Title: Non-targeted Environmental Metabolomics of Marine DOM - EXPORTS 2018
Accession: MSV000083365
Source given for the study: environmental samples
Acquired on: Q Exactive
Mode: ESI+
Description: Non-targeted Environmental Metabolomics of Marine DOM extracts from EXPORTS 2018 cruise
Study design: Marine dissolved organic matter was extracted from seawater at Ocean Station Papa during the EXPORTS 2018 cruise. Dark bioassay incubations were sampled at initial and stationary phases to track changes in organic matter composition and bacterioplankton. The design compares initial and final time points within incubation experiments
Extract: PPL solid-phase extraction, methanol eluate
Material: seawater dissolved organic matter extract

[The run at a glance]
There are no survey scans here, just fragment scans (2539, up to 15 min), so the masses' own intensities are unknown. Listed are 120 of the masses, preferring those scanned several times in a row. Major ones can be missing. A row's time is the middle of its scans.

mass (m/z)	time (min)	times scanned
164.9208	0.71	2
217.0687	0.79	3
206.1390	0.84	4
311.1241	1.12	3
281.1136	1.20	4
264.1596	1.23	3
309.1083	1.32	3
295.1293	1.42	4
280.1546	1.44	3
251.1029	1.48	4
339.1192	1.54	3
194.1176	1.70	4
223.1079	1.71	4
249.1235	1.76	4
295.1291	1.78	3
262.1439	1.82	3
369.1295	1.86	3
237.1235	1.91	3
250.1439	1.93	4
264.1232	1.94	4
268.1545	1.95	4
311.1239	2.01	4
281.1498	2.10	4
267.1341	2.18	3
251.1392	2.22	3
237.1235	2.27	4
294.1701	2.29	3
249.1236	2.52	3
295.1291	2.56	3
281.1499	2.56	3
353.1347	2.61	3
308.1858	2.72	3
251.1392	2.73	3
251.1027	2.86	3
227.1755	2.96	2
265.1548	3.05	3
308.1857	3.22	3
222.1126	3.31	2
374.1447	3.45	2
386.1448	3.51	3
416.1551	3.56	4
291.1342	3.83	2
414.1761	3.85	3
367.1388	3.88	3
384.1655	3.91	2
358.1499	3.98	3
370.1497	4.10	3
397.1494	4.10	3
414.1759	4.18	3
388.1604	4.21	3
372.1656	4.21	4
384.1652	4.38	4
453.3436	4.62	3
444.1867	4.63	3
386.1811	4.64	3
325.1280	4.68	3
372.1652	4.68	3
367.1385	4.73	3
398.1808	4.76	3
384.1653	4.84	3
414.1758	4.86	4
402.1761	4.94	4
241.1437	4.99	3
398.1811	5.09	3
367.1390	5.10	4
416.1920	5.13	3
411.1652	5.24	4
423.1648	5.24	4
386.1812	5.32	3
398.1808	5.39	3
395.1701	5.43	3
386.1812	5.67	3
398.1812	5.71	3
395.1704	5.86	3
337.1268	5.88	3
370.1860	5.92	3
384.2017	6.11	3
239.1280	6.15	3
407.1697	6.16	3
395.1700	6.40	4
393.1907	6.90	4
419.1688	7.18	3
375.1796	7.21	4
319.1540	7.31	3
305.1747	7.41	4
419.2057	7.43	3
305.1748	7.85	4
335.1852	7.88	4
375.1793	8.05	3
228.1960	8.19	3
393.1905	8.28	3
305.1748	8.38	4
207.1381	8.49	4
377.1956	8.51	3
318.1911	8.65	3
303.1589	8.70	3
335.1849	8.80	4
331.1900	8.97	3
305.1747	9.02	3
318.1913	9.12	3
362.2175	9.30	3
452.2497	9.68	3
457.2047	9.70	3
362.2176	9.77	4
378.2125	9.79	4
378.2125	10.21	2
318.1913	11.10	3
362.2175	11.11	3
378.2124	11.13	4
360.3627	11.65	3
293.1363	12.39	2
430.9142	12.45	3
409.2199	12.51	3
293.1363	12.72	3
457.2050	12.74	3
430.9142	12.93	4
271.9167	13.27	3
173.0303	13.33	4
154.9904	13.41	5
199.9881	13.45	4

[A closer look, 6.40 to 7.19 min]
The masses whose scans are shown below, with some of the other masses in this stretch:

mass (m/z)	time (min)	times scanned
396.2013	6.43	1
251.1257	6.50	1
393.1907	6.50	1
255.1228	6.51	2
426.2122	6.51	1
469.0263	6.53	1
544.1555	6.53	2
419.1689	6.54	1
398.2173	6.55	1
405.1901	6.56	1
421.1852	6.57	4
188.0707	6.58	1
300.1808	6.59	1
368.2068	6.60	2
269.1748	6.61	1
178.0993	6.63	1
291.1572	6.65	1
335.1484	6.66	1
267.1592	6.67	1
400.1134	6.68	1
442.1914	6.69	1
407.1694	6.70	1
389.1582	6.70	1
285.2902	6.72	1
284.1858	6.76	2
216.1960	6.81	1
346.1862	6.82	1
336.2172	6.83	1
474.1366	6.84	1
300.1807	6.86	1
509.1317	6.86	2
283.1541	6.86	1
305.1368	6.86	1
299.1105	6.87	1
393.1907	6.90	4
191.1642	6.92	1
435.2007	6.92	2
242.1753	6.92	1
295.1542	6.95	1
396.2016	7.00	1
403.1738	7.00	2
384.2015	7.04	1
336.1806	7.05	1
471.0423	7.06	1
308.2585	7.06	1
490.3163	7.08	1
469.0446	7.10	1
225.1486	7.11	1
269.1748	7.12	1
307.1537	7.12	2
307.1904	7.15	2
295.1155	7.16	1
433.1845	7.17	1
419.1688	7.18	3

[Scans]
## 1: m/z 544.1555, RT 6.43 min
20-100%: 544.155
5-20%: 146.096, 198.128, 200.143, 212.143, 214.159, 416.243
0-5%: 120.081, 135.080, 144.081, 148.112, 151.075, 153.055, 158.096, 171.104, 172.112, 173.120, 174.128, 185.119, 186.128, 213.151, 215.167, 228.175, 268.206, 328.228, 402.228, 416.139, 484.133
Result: Losses from the precursor: C2H4O2 to 484.133. Low-mass fragments fit 174.128 C12H16N+, 172.112 C12H14N+, 158.096 C11H12N+, 153.055 C8H9O3+, 148.112 C10H14N+, 146.096 C10H12N+, 144.081 C10H10N+, 135.080 C9H11O+, 120.081 C8H10N+. No confident formula. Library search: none.

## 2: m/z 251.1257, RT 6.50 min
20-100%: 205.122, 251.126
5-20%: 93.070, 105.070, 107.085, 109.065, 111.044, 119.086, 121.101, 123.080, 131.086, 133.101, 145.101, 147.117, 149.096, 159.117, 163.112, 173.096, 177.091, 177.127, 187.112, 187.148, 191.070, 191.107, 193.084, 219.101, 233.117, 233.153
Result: Likely formula C12H20O4 ([M+Na]+, ion C12H20NaO4+).
Peaks:
- 93.070: C7H9+
- 105.070: C8H9+
- 107.085: C8H11+
- 109.065: C7H9O+
- 111.044: C6H7O2+
- 119.086: C9H11+
- 121.101: C9H13+
- 131.086: C10H11+
- 133.101: C10H13+
- 145.101: C11H13+
- 147.117: C11H15+
- 149.096: C10H13O+
- 159.117: C12H15+
- 163.112: C11H15O+
- 173.096: C12H13O+
- 177.091: C11H13O2+
- 177.127: C12H17O+
- 191.107: C12H15O2+
- 193.084: C9H14NaO3+
- 251.126: C12H20NaO4+ precursor

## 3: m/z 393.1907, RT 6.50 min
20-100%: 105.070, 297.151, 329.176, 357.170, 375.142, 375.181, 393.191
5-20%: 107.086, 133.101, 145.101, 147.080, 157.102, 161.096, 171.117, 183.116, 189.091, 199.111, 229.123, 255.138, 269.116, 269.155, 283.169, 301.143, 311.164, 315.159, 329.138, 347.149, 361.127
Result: Likely formula C21H28O7 ([M+H]+, ion C21H29O7+).
Peaks:
- 105.070: C8H9+
- 107.086: C8H11+
- 133.101: C10H13+
- 145.101: C11H13+
- 147.080: C10H11O+
- 157.102: C12H13+
- 161.096: C11H13O+
- 171.117: C13H15+
- 183.116: C14H15+
- 189.091: C12H13O2+
- 199.111: C14H15O+
- 229.123: C15H17O2+
- 255.138: C17H19O2+
- 283.169: C19H23O2+
- 301.143: C18H21O4+
- 311.164: C20H23O3+
- 315.159: C19H23O4+
- 329.138: C19H21O5+
- 329.176: C20H25O4+
- 347.149: C19H23O6+
- 357.170: C21H25O5+
- 375.181: C21H27O6+
- 393.191: C21H29O7+ precursor

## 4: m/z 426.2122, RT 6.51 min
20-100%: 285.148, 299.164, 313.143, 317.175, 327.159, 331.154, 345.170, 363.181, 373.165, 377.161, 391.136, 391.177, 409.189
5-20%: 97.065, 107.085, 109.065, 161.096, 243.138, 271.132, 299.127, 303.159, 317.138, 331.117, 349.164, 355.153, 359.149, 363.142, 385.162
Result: Likely formula C21H28O8 ([M+NH4]+, ion C21H32NO8+).
Peaks:
- 97.065: C6H9O+
- 107.085: C8H11+
- 109.065: C7H9O+
- 161.096: C11H13O+
- 243.138: C16H19O2+
- 285.148: C18H21O3+
- 299.127: C18H19O4+
- 299.164: C19H23O3+
- 303.159: C18H23O4+
- 313.143: C19H21O4+
- 317.138: C18H21O5+
- 317.175: C19H25O4+
- 327.159: C20H23O4+
- 331.117: C18H19O6+
- 331.154: C19H23O5+
- 345.170: C20H25O5+
- 349.164: C19H25O6+
- 355.153: C21H23O5+
- 359.149: C20H23O6+
- 363.181: C20H27O6+
- 373.165: C21H25O6+
- 377.161: C20H25O7+

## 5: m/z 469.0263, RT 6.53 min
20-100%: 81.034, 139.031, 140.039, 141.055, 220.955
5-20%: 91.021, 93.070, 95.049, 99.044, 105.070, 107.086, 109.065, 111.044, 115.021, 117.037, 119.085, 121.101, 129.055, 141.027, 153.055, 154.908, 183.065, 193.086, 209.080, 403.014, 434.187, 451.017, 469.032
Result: Low-mass fragments fit 153.055 C8H9O3+, 141.055 C7H9O3+, 129.055 C6H9O3+, 121.101 C9H13+, 119.085 C9H11+, 111.044 C6H7O2+, 109.065 C7H9O+, 107.086 C8H11+, 105.070 C8H9+, 99.044 C5H7O2+, 95.049 C6H7O+, 93.070 C7H9+, 81.034 C5H5O+. No confident formula. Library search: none.

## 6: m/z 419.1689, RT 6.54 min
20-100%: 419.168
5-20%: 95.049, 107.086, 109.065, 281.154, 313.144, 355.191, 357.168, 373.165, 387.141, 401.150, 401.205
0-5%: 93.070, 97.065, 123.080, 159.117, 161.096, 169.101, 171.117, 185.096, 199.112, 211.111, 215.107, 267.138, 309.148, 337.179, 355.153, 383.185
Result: Ion formula probably C22H27O8+. A better scan would help confirm this.
Peaks:
- 93.070: C7H9+
- 95.049: C6H7O+
- 97.065: C6H9O+
- 107.086: C8H11+
- 109.065: C7H9O+
- 159.117: C12H15+
- 161.096: C11H13O+
- 169.101: C13H13+
- 171.117: C13H15+
- 185.096: C13H13O+
- 199.112: C14H15O+
- 211.111: C15H15O+
- 215.107: C14H15O2+
- 267.138: C18H19O2+
- 281.154: C19H21O2+
- 309.148: C20H21O3+
- 313.144: C19H21O4+
- 355.153: C21H23O5+
- 373.165: C21H25O6+
- 419.168: C22H27O8+ precursor

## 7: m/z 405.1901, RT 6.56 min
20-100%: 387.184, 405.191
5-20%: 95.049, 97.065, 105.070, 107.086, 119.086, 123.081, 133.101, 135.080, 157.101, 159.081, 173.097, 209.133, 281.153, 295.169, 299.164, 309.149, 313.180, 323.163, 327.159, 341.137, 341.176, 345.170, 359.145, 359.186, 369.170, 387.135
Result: Likely formula C22H28O7 ([M+H]+, ion C22H29O7+). A better scan would help confirm this.
Peaks:
- 95.049: C6H7O+
- 97.065: C6H9O+
- 105.070: C8H9+
- 107.086: C8H11+
- 119.086: C9H11+
- 133.101: C10H13+
- 135.080: C9H11O+
- 157.101: C12H13+
- 159.081: C11H11O+
- 173.097: C12H13O+
- 209.133: C16H17+
- 281.153: C19H21O2+
- 295.169: C20H23O2+
- 299.164: C19H23O3+
- 309.149: C20H21O3+
- 313.180: C20H25O3+
- 327.159: C20H23O4+
- 341.137: C20H21O5+
- 341.176: C21H25O4+
- 345.170: C20H25O5+
- 359.186: C21H27O5+
- 369.170: C22H25O5+
- 405.191: C22H29O7+ precursor

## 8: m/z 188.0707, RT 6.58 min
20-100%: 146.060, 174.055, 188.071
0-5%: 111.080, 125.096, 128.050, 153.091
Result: Ion formula C11H10NO2+; adduct and structure open.
Peaks:
- 128.050: C9H6N+
- 146.060: C9H8NO+
- 174.055: C10H8NO2+
- 188.071: C11H10NO2+ precursor

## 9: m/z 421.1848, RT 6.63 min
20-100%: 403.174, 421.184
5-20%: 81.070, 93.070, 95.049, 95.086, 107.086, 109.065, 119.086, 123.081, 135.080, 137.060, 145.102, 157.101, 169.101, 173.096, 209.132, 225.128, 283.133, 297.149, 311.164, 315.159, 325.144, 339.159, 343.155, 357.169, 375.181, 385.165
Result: Likely formula C22H28O8 ([M+H]+, ion C22H29O8+).
Peaks:
- 81.070: C6H9+
- 93.070: C7H9+
- 95.049: C6H7O+
- 95.086: C7H11+
- 107.086: C8H11+
- 109.065: C7H9O+
- 119.086: C9H11+
- 135.080: C9H11O+
- 137.060: C8H9O2+
- 145.102: C11H13+
- 157.101: C12H13+
- 169.101: C13H13+
- 173.096: C12H13O+
- 209.132: C16H17+
- 225.128: C16H17O+
- 283.133: C18H19O3+
- 297.149: C19H21O3+
- 311.164: C20H23O3+
- 315.159: C19H23O4+
- 325.144: C20H21O4+
- 339.159: C21H23O4+
- 343.155: C20H23O5+
- 357.169: C21H25O5+
- 375.181: C21H27O6+
- 385.165: C22H25O6+
- 403.174: C22H27O7+
- 421.184: C22H29O8+ precursor

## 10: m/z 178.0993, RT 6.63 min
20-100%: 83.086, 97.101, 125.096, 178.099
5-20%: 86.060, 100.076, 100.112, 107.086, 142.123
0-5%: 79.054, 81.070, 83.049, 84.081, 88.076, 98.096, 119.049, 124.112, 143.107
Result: [M+H]+ of C8H16ClNO; best candidate, uncertain: 8-chlorooctanamide, NC(=O)CCCCCCCCl.
Possible structures for C8H16ClNO [M+H]+ (probability):
- 8-chlorooctanamide, NC(=O)CCCCCCCCl: 0.64
- something else: 0.36
Peaks:
- 79.054: C6H7+
- 81.070: C6H9+
- 83.086: C6H11+
- 86.060: C4H8NO+
- 97.101: C7H13+
- 100.076: C5H10NO+
- 100.112: C6H14N+
- 142.123: C8H16NO+
- 178.099: C8H17ClNO+ precursor

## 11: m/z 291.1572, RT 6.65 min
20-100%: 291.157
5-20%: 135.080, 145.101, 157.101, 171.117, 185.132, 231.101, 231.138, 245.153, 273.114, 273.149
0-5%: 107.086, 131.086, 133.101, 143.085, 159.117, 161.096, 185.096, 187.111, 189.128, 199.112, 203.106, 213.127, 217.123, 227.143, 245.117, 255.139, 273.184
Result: Ion formula C15H24NaO4+; adduct and structure open. Another ion of the same compound would help confirm this.
Peaks:
- 107.086: C8H11+
- 131.086: C10H11+
- 133.101: C10H13+
- 135.080: C9H11O+
- 143.085: C11H11+
- 145.101: C11H13+
- 157.101: C12H13+
- 159.117: C12H15+
- 161.096: C11H13O+
- 171.117: C13H15+
- 185.096: C13H13O+
- 185.132: C14H17+
- 187.111: C13H15O+
- 189.128: C13H17O+
- 199.112: C14H15O+
- 203.106: C13H15O2+
- 213.127: C15H17O+
- 217.123: C14H17O2+
- 231.138: C15H19O2+
- 291.157: C15H24NaO4+ precursor

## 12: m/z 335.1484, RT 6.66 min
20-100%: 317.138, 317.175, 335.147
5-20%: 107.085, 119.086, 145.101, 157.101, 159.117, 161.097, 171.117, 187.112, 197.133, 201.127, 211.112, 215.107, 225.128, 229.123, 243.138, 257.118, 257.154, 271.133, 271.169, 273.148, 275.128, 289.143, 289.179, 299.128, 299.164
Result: Losses from the precursor: H2O to 317.138, 2 H2O to 299.128, CH2O2 to 289.143, CH2O2 + H2O to 271.133. Low-mass fragments fit 171.117 C13H15+, 159.117 C12H15+, 157.101 C12H13+, 145.101 C11H13+, 119.086 C9H11+, 107.085 C8H11+. No confident formula. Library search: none.

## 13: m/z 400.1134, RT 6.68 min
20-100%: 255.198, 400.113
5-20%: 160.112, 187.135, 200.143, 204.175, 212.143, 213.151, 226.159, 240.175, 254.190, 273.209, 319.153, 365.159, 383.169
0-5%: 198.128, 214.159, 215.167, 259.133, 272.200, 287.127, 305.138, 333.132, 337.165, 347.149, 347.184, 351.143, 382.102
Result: Losses from the precursor: H2O to 382.102. Low-mass fragments fit 160.112 C11H14N+. No confident formula. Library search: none.

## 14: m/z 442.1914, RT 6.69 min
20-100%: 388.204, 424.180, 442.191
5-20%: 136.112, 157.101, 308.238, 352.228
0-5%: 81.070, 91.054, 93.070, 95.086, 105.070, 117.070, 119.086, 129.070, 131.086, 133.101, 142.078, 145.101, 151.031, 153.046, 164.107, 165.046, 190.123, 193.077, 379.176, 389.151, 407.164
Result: Losses from the precursor: H2O to 424.180. Low-mass fragments fit 157.101 C12H13+, 136.112 C9H14N+. Formula candidates: C23H34Cl2NO3+, score 0.09. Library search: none.

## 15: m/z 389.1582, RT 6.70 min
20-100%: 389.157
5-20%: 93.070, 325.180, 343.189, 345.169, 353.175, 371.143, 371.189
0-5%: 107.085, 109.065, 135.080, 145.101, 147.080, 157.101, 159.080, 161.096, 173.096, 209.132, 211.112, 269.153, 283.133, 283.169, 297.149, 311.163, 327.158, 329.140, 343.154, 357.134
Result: Ion formula probably C19H26NaO7+.
Peaks:
- 93.070: C7H9+
- 107.085: C8H11+
- 109.065: C7H9O+
- 135.080: C9H11O+
- 145.101: C11H13+
- 147.080: C10H11O+
- 157.101: C12H13+
- 159.080: C11H11O+
- 161.096: C11H13O+
- 173.096: C12H13O+
- 209.132: C16H17+
- 211.112: C15H15O+
- 269.153: C18H21O2+
- 283.133: C18H19O3+
- 297.149: C19H21O3+
- 311.163: C18H24NaO3+
- 327.158: C18H24NaO4+
- 389.157: C19H26NaO7+ precursor

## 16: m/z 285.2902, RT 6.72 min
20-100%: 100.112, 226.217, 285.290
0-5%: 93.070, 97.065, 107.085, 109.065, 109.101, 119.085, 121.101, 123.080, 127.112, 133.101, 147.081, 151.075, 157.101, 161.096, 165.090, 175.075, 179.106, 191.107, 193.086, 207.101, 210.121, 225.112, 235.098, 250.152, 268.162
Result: Ion formula C17H37N2O+; adduct and structure open.
Peaks:
- 100.112: C6H14N+
- 226.217: C14H28NO+
- 285.290: C17H37N2O+ precursor

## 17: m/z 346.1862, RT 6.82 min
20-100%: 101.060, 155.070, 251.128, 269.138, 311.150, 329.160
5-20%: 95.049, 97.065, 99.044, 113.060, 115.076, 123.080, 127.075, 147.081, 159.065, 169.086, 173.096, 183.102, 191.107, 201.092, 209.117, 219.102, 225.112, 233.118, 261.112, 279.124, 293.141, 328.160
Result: Likely formula C16H24O7 ([M+NH4]+, ion C16H28NO7+).
Peaks:
- 95.049: C6H7O+
- 97.065: C6H9O+
- 99.044: C5H7O2+
- 101.060: C5H9O2+
- 113.060: C6H9O2+
- 115.076: C6H11O2+
- 127.075: C7H11O2+
- 147.081: C10H11O+
- 155.070: C8H11O3+
- 159.065: C7H11O4+
- 169.086: C9H13O3+
- 173.096: C12H13O+
- 183.102: C10H15O3+
- 201.092: C13H13O2+
- 209.117: C12H17O3+
- 219.102: C13H15O3+
- 225.112: C12H17O4+
- 233.118: C14H17O3+
- 251.128: C14H19O4+
- 261.112: C15H17O4+
- 269.138: C14H21O5+
- 279.124: C15H19O5+
- 311.150: C16H23O6+
- 329.160: C16H25O7+

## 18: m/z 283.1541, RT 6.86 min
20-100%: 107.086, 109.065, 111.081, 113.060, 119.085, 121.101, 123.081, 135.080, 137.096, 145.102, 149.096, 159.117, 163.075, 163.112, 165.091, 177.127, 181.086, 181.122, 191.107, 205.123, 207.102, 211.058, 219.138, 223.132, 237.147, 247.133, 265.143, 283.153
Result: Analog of Damsin (C=C1C(=O)OC2C1CCC(C)C1CCC(=O)C12C); mass difference +34.0055, +H2O2. Ion C15H23O5+, neutral C15H22O5. Treat the relationship as a lead only.
Peaks:
- 107.086: C8H11+
- 109.065: C7H9O+
- 113.060: C6H9O2+
- 119.085: C9H11+
- 121.101: C9H13+
- 135.080: C9H11O+
- 137.096: C9H13O+
- 145.102: C11H13+
- 159.117: C12H15+
- 163.075: C10H11O2+
- 165.091: C10H13O2+
- 181.086: C10H13O3+
- 181.122: C11H17O2+
- 191.107: C12H15O2+
- 205.123: C13H17O2+
- 207.102: C12H15O3+
- 219.138: C14H19O2+
- 223.132: C13H19O3+
- 247.133: C15H19O3+
- 265.143: C15H21O4+
- 283.153: C15H23O5+ precursor

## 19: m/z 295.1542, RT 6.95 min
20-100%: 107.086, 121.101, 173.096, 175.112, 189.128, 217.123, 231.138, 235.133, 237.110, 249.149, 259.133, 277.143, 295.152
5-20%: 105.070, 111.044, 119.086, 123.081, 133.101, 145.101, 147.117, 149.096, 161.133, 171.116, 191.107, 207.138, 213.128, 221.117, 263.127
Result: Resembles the [M+H-H2O]+ spectrum of artemisinin (CC1CCC2C(C)C(=O)OC3OC4(C)CCC1C32OO4, m/z 265.1434); the precursor differs by +CH2O. Ion formula C16H23O5+. The scaffold is a hypothesis.
Peaks:
- 105.070: C8H9+
- 107.086: C8H11+
- 119.086: C9H11+
- 121.101: C9H13+
- 133.101: C10H13+
- 145.101: C11H13+
- 149.096: C10H13O+
- 173.096: C12H13O+
- 175.112: C12H15O+
- 189.128: C13H17O+
- 191.107: C12H15O2+
- 207.138: C13H19O2+
- 213.128: C15H17O+
- 217.123: C14H17O2+
- 221.117: C13H17O3+
- 231.138: C15H19O2+
- 235.133: C14H19O3+
- 249.149: C15H21O3+
- 259.133: C16H19O3+
- 277.143: C16H21O4+
- 295.152: C16H23O5+ precursor

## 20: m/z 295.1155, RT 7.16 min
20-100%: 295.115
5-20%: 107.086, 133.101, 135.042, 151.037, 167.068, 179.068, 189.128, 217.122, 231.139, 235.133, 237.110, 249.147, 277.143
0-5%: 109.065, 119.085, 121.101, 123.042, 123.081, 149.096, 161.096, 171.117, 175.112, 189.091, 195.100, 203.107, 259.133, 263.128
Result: Likely formula C13H20O6 ([M+Na]+, ion C13H20NaO6+).
Peaks:
- 107.086: C8H11+
- 109.065: C7H9O+
- 119.085: C9H11+
- 121.101: C9H13+
- 123.042: C5H8NaO2+
- 133.101: C10H13+
- 135.042: C6H8NaO2+
- 149.096: C10H13O+
- 151.037: C6H8NaO3+
- 161.096: C11H13O+
- 167.068: C7H12NaO3+
- 175.112: C12H15O+
- 179.068: C8H12NaO3+
- 189.091: C12H13O2+
- 195.100: C9H16NaO3+
- 203.107: C13H15O2+
- 237.110: C11H18NaO4+
- 295.115: C13H20NaO6+ precursor

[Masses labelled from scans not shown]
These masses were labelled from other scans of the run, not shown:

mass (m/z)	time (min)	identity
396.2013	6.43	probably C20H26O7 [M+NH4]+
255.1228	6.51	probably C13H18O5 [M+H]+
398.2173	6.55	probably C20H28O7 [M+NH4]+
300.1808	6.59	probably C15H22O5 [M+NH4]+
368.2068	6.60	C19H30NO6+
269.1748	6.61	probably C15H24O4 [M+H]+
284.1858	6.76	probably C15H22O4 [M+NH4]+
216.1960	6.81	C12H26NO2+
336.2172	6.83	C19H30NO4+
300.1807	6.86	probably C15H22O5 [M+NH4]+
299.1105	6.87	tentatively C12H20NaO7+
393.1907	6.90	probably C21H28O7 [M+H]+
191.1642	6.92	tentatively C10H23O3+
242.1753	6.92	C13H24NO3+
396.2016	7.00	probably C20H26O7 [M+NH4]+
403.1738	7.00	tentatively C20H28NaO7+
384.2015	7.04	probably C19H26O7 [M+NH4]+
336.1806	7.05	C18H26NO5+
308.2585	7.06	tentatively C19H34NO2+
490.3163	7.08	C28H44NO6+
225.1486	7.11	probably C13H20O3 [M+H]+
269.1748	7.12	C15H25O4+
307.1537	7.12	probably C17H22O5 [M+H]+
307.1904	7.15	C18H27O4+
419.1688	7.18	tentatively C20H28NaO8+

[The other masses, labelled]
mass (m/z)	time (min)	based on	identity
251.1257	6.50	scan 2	probably C12H20O4 [M+Na]+
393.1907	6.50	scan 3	probably C21H28O7 [M+H]+
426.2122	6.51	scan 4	probably C21H28O8 [M+NH4]+
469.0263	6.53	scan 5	unassigned
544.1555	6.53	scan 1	unassigned
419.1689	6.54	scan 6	tentatively C22H27O8+
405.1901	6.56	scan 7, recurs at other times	probably C22H28O7 [M+H]+ (perhaps background, or a peak's tail)
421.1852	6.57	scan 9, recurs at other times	probably C22H28O8 [M+H]+ (perhaps background, or a peak's tail)
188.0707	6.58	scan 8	C11H10NO2+
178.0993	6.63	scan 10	tentatively 8-chlorooctanamide, C8H16ClNO [M+H]+
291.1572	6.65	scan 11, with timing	probably [M+Na]+ of the molecule that gives 269.1748 (C15H24O4)
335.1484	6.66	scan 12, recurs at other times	unassigned (perhaps background, or a peak's tail)
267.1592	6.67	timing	probably [M+H]+ of the molecule that gives 284.1858 (C15H22O4)
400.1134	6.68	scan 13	unassigned
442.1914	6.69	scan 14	unassigned
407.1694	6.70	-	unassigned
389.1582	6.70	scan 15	tentatively C19H26NaO7+
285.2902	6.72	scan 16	C17H37N2O+
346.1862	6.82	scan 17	probably C16H24O7 [M+NH4]+
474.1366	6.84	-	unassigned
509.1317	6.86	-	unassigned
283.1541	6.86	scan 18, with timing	probably [M+H]+ of the molecule that gives 300.1807 (C15H22O5)
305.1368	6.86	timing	probably [M+Na]+ of the molecule that gives 300.1807 (C15H22O5)
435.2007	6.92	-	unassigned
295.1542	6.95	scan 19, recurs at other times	C16H23O5+ (perhaps background, or a peak's tail)
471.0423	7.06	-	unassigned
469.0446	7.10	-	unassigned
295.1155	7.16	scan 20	probably C13H20O6 [M+Na]+
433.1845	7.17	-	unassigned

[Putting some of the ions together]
- At 6.61 min, 2 masses probably come from one molecule, C15H24O4: 269.1748 [M+H]+ and 291.1572 [M+Na]+.
- At 6.76 min, 2 masses probably come from one molecule, C15H22O4: 284.1858 [M+NH4]+ and 267.1592 [M+H]+.
- At 6.86 min, 3 masses probably come from one molecule, C15H22O5: 300.1807 [M+NH4]+, 283.1541 [M+H]+ and 305.1368 [M+Na]+.